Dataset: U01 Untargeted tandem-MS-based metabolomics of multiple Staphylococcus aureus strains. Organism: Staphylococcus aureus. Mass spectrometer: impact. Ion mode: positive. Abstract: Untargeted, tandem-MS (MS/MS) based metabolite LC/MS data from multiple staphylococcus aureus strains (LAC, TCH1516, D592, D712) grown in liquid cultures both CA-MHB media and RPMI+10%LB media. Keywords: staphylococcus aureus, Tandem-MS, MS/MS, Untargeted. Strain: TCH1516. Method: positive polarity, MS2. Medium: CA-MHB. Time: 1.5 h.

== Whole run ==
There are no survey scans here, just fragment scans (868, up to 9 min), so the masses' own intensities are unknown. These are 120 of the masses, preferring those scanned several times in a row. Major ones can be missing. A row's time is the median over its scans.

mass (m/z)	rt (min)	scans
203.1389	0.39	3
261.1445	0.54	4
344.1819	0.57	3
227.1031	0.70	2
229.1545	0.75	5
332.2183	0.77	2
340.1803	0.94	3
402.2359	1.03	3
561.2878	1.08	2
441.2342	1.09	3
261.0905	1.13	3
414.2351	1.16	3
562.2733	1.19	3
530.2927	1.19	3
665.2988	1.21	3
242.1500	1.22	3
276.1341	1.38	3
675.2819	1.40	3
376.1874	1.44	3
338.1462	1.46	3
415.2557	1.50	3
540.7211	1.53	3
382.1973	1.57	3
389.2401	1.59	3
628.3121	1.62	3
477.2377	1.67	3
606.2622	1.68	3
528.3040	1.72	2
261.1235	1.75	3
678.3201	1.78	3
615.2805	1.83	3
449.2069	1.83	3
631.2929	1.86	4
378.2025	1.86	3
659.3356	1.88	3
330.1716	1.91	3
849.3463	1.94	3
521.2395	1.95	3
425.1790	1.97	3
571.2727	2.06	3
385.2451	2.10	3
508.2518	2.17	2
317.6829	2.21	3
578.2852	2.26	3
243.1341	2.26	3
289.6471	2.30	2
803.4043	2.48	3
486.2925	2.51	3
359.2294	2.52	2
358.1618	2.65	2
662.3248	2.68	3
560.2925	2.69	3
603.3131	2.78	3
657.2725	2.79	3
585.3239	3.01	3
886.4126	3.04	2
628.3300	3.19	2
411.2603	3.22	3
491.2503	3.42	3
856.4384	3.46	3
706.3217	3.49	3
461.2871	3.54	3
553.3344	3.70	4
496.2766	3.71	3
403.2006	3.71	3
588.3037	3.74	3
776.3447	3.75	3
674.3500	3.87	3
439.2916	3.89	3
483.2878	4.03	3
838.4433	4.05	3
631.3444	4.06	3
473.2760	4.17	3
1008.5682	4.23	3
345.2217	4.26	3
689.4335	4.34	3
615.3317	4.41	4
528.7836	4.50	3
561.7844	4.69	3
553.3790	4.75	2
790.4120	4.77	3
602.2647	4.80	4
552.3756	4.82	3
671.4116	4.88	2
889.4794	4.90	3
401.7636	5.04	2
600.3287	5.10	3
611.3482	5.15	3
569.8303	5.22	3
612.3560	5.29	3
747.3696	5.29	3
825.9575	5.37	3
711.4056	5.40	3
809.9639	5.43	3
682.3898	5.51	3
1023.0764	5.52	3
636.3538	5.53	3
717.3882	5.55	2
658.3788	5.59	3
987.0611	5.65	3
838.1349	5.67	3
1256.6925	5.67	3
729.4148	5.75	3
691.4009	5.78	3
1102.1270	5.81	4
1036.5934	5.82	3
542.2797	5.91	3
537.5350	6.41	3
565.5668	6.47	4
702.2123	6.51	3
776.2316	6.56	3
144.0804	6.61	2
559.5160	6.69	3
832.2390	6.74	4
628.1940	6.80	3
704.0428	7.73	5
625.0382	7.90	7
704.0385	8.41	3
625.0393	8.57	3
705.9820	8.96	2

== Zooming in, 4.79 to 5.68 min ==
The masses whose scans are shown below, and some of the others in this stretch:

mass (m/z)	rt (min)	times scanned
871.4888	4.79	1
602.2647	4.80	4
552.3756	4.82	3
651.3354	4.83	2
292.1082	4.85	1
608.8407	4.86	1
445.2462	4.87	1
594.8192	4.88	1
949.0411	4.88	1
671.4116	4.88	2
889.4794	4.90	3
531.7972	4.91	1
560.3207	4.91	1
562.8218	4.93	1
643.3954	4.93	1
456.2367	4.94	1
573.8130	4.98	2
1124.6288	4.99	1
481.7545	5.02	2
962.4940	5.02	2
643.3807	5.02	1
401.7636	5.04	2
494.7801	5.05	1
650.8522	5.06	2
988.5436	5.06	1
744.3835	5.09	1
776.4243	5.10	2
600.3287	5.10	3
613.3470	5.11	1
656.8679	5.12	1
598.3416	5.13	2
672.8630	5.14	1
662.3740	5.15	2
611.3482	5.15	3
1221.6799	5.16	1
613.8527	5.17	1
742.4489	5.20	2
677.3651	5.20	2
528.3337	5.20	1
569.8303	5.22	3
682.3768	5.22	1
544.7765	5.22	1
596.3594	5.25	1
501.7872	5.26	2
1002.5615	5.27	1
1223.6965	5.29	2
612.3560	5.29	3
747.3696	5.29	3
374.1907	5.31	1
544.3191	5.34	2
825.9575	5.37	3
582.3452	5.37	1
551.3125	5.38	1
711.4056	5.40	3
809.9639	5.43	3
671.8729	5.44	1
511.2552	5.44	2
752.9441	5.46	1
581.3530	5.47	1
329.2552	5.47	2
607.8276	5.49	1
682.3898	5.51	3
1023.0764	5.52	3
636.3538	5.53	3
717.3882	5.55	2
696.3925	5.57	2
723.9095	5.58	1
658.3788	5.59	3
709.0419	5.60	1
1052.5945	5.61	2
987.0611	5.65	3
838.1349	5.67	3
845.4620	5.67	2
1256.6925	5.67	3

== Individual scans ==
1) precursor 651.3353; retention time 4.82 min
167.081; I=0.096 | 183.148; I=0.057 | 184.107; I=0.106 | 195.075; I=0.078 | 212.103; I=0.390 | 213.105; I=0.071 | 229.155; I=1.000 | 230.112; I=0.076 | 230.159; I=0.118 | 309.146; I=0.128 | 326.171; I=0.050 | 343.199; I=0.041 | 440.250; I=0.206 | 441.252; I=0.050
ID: Ion C30H47N6O10+, likely [M+H]+ of C30H46N6O10; structure open. A better scan would help confirm this.

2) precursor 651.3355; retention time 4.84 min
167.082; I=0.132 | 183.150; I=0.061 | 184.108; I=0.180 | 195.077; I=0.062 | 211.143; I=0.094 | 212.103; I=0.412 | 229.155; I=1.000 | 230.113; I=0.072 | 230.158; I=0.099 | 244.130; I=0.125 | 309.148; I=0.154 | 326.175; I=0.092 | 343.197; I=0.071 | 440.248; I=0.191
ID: Ion C30H47N6O10+, likely [M+H]+ of C30H46N6O10; structure open. A better scan would help confirm this.

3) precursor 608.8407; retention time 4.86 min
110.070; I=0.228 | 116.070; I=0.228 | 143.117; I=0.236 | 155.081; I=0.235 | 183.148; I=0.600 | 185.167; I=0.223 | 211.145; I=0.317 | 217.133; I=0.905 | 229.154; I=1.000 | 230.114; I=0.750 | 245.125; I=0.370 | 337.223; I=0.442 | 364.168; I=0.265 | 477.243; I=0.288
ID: Fragments with one fitting formula: 116.070 C5H10NO2+.

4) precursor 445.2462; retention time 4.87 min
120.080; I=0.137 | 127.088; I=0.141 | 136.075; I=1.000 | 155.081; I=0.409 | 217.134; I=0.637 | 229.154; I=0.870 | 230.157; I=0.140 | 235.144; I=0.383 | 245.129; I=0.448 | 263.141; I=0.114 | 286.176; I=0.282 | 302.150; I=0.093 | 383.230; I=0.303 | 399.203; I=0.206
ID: Losses from the precursor: C2H6O to 399.203. Fragments with one fitting formula: 120.080 C8H10N+.

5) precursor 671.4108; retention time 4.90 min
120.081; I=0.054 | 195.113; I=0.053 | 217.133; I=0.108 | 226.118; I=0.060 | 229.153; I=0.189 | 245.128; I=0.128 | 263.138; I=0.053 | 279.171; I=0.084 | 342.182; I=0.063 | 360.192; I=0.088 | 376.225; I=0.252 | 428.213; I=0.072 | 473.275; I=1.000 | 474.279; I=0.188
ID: [M+H]+ of C35H54N6O7; a weak lead is CC(C)CC(NC(=O)C(Cc1ccccc1)NC(=O)C1CCCN1C(=O)C1CCCN1C(=O)C(NC(=O)C(N)C(C)C)C(C)C)C(=O)O or something close to it. Class: Polypeptides.

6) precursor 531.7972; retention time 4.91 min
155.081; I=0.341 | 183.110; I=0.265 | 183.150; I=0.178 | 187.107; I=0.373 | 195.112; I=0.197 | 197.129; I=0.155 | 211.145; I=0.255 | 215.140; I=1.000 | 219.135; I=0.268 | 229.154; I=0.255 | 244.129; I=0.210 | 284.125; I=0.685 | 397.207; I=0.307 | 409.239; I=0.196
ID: Not annotated.

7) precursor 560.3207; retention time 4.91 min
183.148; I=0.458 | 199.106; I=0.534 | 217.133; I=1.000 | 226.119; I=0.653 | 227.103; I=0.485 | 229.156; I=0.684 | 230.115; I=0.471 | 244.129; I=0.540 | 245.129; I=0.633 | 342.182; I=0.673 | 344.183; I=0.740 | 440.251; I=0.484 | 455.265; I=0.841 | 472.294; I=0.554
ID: Not annotated.

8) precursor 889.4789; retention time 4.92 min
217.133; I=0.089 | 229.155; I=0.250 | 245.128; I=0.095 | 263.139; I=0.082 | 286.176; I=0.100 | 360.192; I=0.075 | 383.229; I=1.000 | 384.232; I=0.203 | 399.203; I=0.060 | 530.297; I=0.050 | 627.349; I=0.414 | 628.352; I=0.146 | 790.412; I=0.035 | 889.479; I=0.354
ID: [M+H]+ of C46H64N8O10; a weak lead is CCC(C)C(NC(=O)C1CCCN1C(=O)CNC(=O)C1CCCN1C(=O)C(Cc1ccccc1)NC(=O)C1CCCN1C(=O)C(Cc1ccc(O)cc1)NC(=O)C(N)C(C)C)C(=O)O or something close to it. Class: Carboxylic acids and derivatives.
Ranked candidates for C46H64N8O10 [M+H]+: 38% CCC(C)C(NC(=O)C1CCCN1C(=O)CNC(=O)C1CCCN1C(=O)C(Cc1ccccc1)NC(=O)C1CCCN1C(=O)C(Cc1ccc(O)cc1)NC(=O)C(N)C(C)C)C(=O)O | 62% something else

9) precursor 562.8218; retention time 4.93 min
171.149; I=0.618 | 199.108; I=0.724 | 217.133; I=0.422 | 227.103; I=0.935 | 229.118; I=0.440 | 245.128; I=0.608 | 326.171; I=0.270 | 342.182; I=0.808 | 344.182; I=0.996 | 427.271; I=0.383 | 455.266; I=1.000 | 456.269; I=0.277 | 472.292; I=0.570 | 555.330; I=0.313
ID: No confident match or formula.

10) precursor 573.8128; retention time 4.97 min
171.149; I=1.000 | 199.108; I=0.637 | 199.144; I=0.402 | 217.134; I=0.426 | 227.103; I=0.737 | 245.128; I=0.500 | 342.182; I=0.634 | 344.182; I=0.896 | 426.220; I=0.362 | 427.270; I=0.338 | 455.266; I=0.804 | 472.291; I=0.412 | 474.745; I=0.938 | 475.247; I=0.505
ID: No annotation.

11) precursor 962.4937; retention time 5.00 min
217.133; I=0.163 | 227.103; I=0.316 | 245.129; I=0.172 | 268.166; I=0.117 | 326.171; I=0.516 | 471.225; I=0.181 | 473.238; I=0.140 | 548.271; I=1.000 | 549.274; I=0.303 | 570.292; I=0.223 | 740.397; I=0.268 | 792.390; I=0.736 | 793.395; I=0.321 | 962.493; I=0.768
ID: Ion C48H68N9O12+, likely [M+H]+ of C48H67N9O12; structure open.
Ranked candidates for C48H67N9O12 [M+H]+: 14% CC(NC(=O)C(N)C(C)C)C(=O)N1CCCC1C(=O)NC(Cc1ccccc1)C(=O)N1CCCC1C(=O)NC(CCC(=O)O)C(=O)NC(C(=O)NC(Cc1ccccc1)C(=O)NCC(=O)O)C(C)C (in silico) | 86% something else

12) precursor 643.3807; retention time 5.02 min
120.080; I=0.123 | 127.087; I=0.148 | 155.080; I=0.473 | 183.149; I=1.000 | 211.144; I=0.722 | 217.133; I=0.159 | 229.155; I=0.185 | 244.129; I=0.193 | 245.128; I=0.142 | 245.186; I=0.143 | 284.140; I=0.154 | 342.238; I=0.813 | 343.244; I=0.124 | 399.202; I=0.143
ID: Ion C33H51N6O7+, likely [M+H]+ of C33H50N6O7; structure open. Class: Polypeptides.
Ranked candidates for C33H50N6O7 [M+H]+: 9% CCC(C)C(NC(=O)C(NC(=O)C1CCCN1C(=O)C(Cc1ccccc1)NC(=O)C1CCCN1C(=O)CN)C(C)CC)C(=O)O | 3% CCC(C)C(NC(=O)C1CCCN1C(=O)C(Cc1ccccc1)NC(=O)C1CCCN1C(=O)CN)C(=O)NC(CC(C)C)C(=O)O | 88% something else

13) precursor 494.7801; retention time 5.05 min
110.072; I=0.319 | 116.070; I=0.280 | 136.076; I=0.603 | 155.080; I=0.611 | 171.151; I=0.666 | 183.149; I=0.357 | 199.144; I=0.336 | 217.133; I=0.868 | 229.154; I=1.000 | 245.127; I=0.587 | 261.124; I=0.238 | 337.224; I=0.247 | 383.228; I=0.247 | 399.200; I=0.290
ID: Fragments with one fitting formula: 116.070 C5H10NO2+.

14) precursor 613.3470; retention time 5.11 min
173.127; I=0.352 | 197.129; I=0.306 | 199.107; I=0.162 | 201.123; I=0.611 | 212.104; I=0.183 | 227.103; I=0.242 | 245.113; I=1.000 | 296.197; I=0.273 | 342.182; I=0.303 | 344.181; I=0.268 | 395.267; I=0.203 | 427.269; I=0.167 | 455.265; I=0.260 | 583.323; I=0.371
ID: Tentative composition C29H49N4O10+.

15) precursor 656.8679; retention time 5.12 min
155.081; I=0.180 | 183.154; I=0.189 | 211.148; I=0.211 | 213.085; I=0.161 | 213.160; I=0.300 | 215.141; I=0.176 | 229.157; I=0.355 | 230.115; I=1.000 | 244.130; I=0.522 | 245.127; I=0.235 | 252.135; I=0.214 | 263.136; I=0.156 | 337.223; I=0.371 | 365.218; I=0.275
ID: Unassigned.

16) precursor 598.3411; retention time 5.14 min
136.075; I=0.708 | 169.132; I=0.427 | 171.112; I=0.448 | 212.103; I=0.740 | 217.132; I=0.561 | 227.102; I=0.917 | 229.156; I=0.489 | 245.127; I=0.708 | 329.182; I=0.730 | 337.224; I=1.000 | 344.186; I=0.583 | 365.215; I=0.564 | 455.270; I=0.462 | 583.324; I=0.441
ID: No confident match or formula.

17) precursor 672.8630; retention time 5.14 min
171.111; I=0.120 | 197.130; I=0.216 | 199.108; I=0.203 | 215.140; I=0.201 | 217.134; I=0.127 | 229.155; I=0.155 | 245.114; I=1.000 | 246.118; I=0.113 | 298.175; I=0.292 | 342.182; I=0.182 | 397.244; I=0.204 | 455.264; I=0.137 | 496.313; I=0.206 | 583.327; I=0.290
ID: Not annotated.

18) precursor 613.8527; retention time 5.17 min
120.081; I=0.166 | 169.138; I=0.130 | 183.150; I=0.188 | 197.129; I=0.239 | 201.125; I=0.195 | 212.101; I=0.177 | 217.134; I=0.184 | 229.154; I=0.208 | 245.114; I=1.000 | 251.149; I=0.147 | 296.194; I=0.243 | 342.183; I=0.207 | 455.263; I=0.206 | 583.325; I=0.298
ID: Fragments with one fitting formula: 120.081 C8H10N+.

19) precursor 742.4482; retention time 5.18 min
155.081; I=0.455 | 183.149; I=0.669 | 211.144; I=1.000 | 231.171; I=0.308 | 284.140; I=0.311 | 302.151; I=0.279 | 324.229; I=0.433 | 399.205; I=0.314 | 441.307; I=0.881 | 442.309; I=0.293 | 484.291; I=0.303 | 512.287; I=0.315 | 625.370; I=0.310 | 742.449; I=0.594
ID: [M+H]+ of C38H59N7O8; a weak lead is CCC(C)C(NC(=O)C(NC(=O)C1CCCN1C(=O)C(Cc1ccccc1)NC(=O)C1CCCN1C(=O)CN)C(C)CC)C(=O)NC(C(=O)O)C(C)C or something close to it. Class: Polypeptides.
Ranked candidates for C38H59N7O8 [M+H]+: 42% CCC(C)C(NC(=O)C(NC(=O)C1CCCN1C(=O)C(Cc1ccccc1)NC(=O)C1CCCN1C(=O)CN)C(C)CC)C(=O)NC(C(=O)O)C(C)C | 12% CCC(C)C(NC(=O)C1CCCN1C(=O)C(Cc1ccccc1)NC(=O)C1CCCN1C(=O)CN)C(=O)NC(CC(C)C)C(=O)NC(C(=O)O)C(C)C | 46% something else

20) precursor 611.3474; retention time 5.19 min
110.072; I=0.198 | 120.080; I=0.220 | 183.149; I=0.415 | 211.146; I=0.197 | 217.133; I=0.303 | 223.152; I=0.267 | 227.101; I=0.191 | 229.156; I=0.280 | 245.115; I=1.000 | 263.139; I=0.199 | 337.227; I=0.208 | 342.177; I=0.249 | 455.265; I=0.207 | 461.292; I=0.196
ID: Fragments with one fitting formula: 120.080 C8H10N+.

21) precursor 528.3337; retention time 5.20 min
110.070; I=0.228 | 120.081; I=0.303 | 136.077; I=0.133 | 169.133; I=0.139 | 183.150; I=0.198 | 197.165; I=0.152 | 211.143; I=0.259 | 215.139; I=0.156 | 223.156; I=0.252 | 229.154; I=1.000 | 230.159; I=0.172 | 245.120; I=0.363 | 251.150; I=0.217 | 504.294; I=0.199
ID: Fragments with one fitting formula: 120.081 C8H10N+.

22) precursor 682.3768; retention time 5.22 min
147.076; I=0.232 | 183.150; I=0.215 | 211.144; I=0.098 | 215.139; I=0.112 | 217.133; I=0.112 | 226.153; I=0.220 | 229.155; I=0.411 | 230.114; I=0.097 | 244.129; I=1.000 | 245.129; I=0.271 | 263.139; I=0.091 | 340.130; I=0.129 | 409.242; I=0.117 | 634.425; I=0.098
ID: Tentative composition C31H52N7O10+.

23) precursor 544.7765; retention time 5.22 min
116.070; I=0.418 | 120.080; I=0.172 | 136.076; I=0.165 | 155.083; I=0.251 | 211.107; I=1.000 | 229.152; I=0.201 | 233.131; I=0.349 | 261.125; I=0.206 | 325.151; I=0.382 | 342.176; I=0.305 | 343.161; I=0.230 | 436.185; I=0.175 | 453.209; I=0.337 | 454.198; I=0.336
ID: Fragments with one fitting formula: 120.080 C8H10N+, 116.070 C5H10NO2+.

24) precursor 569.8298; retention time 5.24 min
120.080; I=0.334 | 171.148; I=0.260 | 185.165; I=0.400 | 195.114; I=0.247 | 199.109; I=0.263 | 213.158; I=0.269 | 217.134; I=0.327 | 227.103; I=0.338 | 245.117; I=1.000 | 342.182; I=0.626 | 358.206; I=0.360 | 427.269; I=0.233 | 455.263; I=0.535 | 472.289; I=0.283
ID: Fragments with one fitting formula: 120.080 C8H10N+.

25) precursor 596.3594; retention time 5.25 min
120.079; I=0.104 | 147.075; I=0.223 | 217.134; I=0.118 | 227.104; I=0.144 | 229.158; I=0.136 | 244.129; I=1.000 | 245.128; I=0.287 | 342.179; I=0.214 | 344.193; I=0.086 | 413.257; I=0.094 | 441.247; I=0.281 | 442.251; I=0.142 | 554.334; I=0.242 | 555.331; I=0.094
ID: Fragments with one fitting formula: 147.075 C5H11N2O3+.

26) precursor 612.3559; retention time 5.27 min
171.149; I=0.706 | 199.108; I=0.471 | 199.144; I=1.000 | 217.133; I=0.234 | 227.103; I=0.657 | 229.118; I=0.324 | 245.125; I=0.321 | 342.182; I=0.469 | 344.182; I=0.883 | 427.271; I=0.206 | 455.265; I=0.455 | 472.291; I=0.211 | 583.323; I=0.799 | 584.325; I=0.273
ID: No confident match or formula.

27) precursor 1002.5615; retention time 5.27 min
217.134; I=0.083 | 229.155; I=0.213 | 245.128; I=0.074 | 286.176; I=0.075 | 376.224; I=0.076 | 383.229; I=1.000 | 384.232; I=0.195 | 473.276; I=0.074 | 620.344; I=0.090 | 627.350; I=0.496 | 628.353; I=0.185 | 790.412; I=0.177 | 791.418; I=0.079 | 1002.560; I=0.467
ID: Ion C52H76N9O11+, likely [M+H]+ of C52H75N9O11; structure open.

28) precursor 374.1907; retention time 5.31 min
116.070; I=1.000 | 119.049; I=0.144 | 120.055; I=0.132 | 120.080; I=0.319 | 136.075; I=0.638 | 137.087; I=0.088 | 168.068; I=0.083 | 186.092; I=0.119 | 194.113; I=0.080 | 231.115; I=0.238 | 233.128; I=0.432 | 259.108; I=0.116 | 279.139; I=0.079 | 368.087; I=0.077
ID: Fragments with one fitting formula: 120.080 C8H10N+, 116.070 C5H10NO2+.

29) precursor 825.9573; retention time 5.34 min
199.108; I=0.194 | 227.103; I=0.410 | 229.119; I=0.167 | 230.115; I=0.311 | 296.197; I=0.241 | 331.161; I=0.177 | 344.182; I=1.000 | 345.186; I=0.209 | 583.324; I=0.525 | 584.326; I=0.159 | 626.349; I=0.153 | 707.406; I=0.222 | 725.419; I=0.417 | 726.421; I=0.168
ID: No confident match or formula.

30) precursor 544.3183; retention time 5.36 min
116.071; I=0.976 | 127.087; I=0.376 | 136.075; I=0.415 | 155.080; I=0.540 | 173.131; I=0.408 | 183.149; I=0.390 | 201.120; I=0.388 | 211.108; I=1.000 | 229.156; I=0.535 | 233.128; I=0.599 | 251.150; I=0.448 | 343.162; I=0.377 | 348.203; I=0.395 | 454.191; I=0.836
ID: Fragments with one fitting formula: 127.087 C6H11N2O+, 116.071 C5H10NO2+.

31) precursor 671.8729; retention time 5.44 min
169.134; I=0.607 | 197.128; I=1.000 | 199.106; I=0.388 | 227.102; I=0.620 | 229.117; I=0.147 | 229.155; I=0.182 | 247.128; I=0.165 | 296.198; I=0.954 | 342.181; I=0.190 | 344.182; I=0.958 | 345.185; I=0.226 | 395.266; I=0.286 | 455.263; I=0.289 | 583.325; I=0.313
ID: Fragments with one fitting formula: 169.134 C9H17N2O+.

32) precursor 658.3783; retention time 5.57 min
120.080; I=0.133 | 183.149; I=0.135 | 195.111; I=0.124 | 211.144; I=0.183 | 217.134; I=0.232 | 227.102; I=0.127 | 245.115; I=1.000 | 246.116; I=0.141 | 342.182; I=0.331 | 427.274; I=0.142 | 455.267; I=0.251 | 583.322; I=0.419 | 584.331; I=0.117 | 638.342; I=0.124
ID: Fragments with one fitting formula: 120.080 C8H10N+.

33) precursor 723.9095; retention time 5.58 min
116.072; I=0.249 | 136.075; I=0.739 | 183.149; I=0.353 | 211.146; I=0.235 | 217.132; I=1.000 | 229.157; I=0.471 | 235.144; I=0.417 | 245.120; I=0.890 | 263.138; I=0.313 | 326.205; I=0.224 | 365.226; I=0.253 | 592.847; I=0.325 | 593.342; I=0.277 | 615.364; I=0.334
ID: No annotation.

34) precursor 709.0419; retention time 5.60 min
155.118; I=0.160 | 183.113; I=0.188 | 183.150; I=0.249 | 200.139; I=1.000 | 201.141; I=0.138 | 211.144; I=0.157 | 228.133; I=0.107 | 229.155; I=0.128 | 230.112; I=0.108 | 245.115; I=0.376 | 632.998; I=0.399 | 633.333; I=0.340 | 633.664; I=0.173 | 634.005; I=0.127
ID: Losses from the precursor: C2H5NO2 to 634.005. Fragments with one fitting formula: 155.118 C8H15N2O+.

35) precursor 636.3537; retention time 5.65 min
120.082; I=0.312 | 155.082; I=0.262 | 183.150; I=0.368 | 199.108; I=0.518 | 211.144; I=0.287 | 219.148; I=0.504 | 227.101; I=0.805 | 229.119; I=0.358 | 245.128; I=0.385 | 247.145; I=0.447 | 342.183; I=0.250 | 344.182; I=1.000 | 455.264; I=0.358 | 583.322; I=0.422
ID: No annotation.

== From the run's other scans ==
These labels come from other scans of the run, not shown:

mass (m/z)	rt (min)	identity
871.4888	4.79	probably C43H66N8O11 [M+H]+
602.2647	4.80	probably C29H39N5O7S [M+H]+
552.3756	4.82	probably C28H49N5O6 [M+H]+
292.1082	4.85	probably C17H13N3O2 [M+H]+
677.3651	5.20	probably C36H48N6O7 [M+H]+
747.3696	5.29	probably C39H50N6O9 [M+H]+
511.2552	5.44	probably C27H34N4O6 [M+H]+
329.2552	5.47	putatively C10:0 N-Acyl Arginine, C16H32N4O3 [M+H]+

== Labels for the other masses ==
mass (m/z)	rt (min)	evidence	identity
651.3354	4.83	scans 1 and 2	probably C30H46N6O10 [M+H]+
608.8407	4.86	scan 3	unknown
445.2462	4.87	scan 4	unknown
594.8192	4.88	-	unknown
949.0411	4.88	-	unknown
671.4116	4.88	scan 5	tentatively CC(C)CC(NC(=O)C(Cc1ccccc1)NC(=O)C1CCCN1C(=O)C1CCCN1C(=O)C(NC(=O)C(N)C(C)C)C(C)C)C(=O)O or an isomer, C35H54N6O7 [M+H]+
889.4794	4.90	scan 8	tentatively CCC(C)C(NC(=O)C1CCCN1C(=O)CNC(=O)C1CCCN1C(=O)C(Cc1ccccc1)NC(=O)C1CCCN1C(=O)C(Cc1ccc(O)cc1)NC(=O)C(N)C(C)C)C(=O)O or an isomer, C46H64N8O10 [M+H]+
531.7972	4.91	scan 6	unknown
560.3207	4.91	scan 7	unknown
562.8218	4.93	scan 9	unknown
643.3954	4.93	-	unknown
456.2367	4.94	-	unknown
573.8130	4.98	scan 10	unknown
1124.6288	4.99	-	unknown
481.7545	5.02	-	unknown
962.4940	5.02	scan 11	probably C48H67N9O12 [M+H]+
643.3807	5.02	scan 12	probably C33H50N6O7 [M+H]+
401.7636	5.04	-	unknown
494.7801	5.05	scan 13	unknown
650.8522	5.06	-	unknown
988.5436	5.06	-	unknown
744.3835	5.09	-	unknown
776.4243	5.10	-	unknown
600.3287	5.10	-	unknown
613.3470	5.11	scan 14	tentatively C29H49N4O10+
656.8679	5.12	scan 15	unknown
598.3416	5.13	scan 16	unknown
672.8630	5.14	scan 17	unknown
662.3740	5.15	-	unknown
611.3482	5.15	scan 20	unknown
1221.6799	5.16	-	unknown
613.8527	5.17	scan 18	unknown
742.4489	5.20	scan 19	tentatively CCC(C)C(NC(=O)C(NC(=O)C1CCCN1C(=O)C(Cc1ccccc1)NC(=O)C1CCCN1C(=O)CN)C(C)CC)C(=O)NC(C(=O)O)C(C)C or an isomer, C38H59N7O8 [M+H]+
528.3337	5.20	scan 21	unknown
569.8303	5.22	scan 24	unknown
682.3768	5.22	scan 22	tentatively C31H52N7O10+
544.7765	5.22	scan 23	unknown
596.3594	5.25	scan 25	unknown
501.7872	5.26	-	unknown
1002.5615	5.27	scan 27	probably C52H75N9O11 [M+H]+
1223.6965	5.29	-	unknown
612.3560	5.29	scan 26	unknown
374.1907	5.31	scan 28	unknown
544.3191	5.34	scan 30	unknown
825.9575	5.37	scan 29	unknown
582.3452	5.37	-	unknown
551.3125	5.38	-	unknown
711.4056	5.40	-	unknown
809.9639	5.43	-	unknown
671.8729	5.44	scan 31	unknown
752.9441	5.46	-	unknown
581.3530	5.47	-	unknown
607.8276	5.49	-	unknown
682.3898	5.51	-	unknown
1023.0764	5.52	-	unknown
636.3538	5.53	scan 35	unknown
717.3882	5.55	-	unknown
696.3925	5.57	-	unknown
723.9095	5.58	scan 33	unknown
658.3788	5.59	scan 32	unknown
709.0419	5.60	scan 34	unknown
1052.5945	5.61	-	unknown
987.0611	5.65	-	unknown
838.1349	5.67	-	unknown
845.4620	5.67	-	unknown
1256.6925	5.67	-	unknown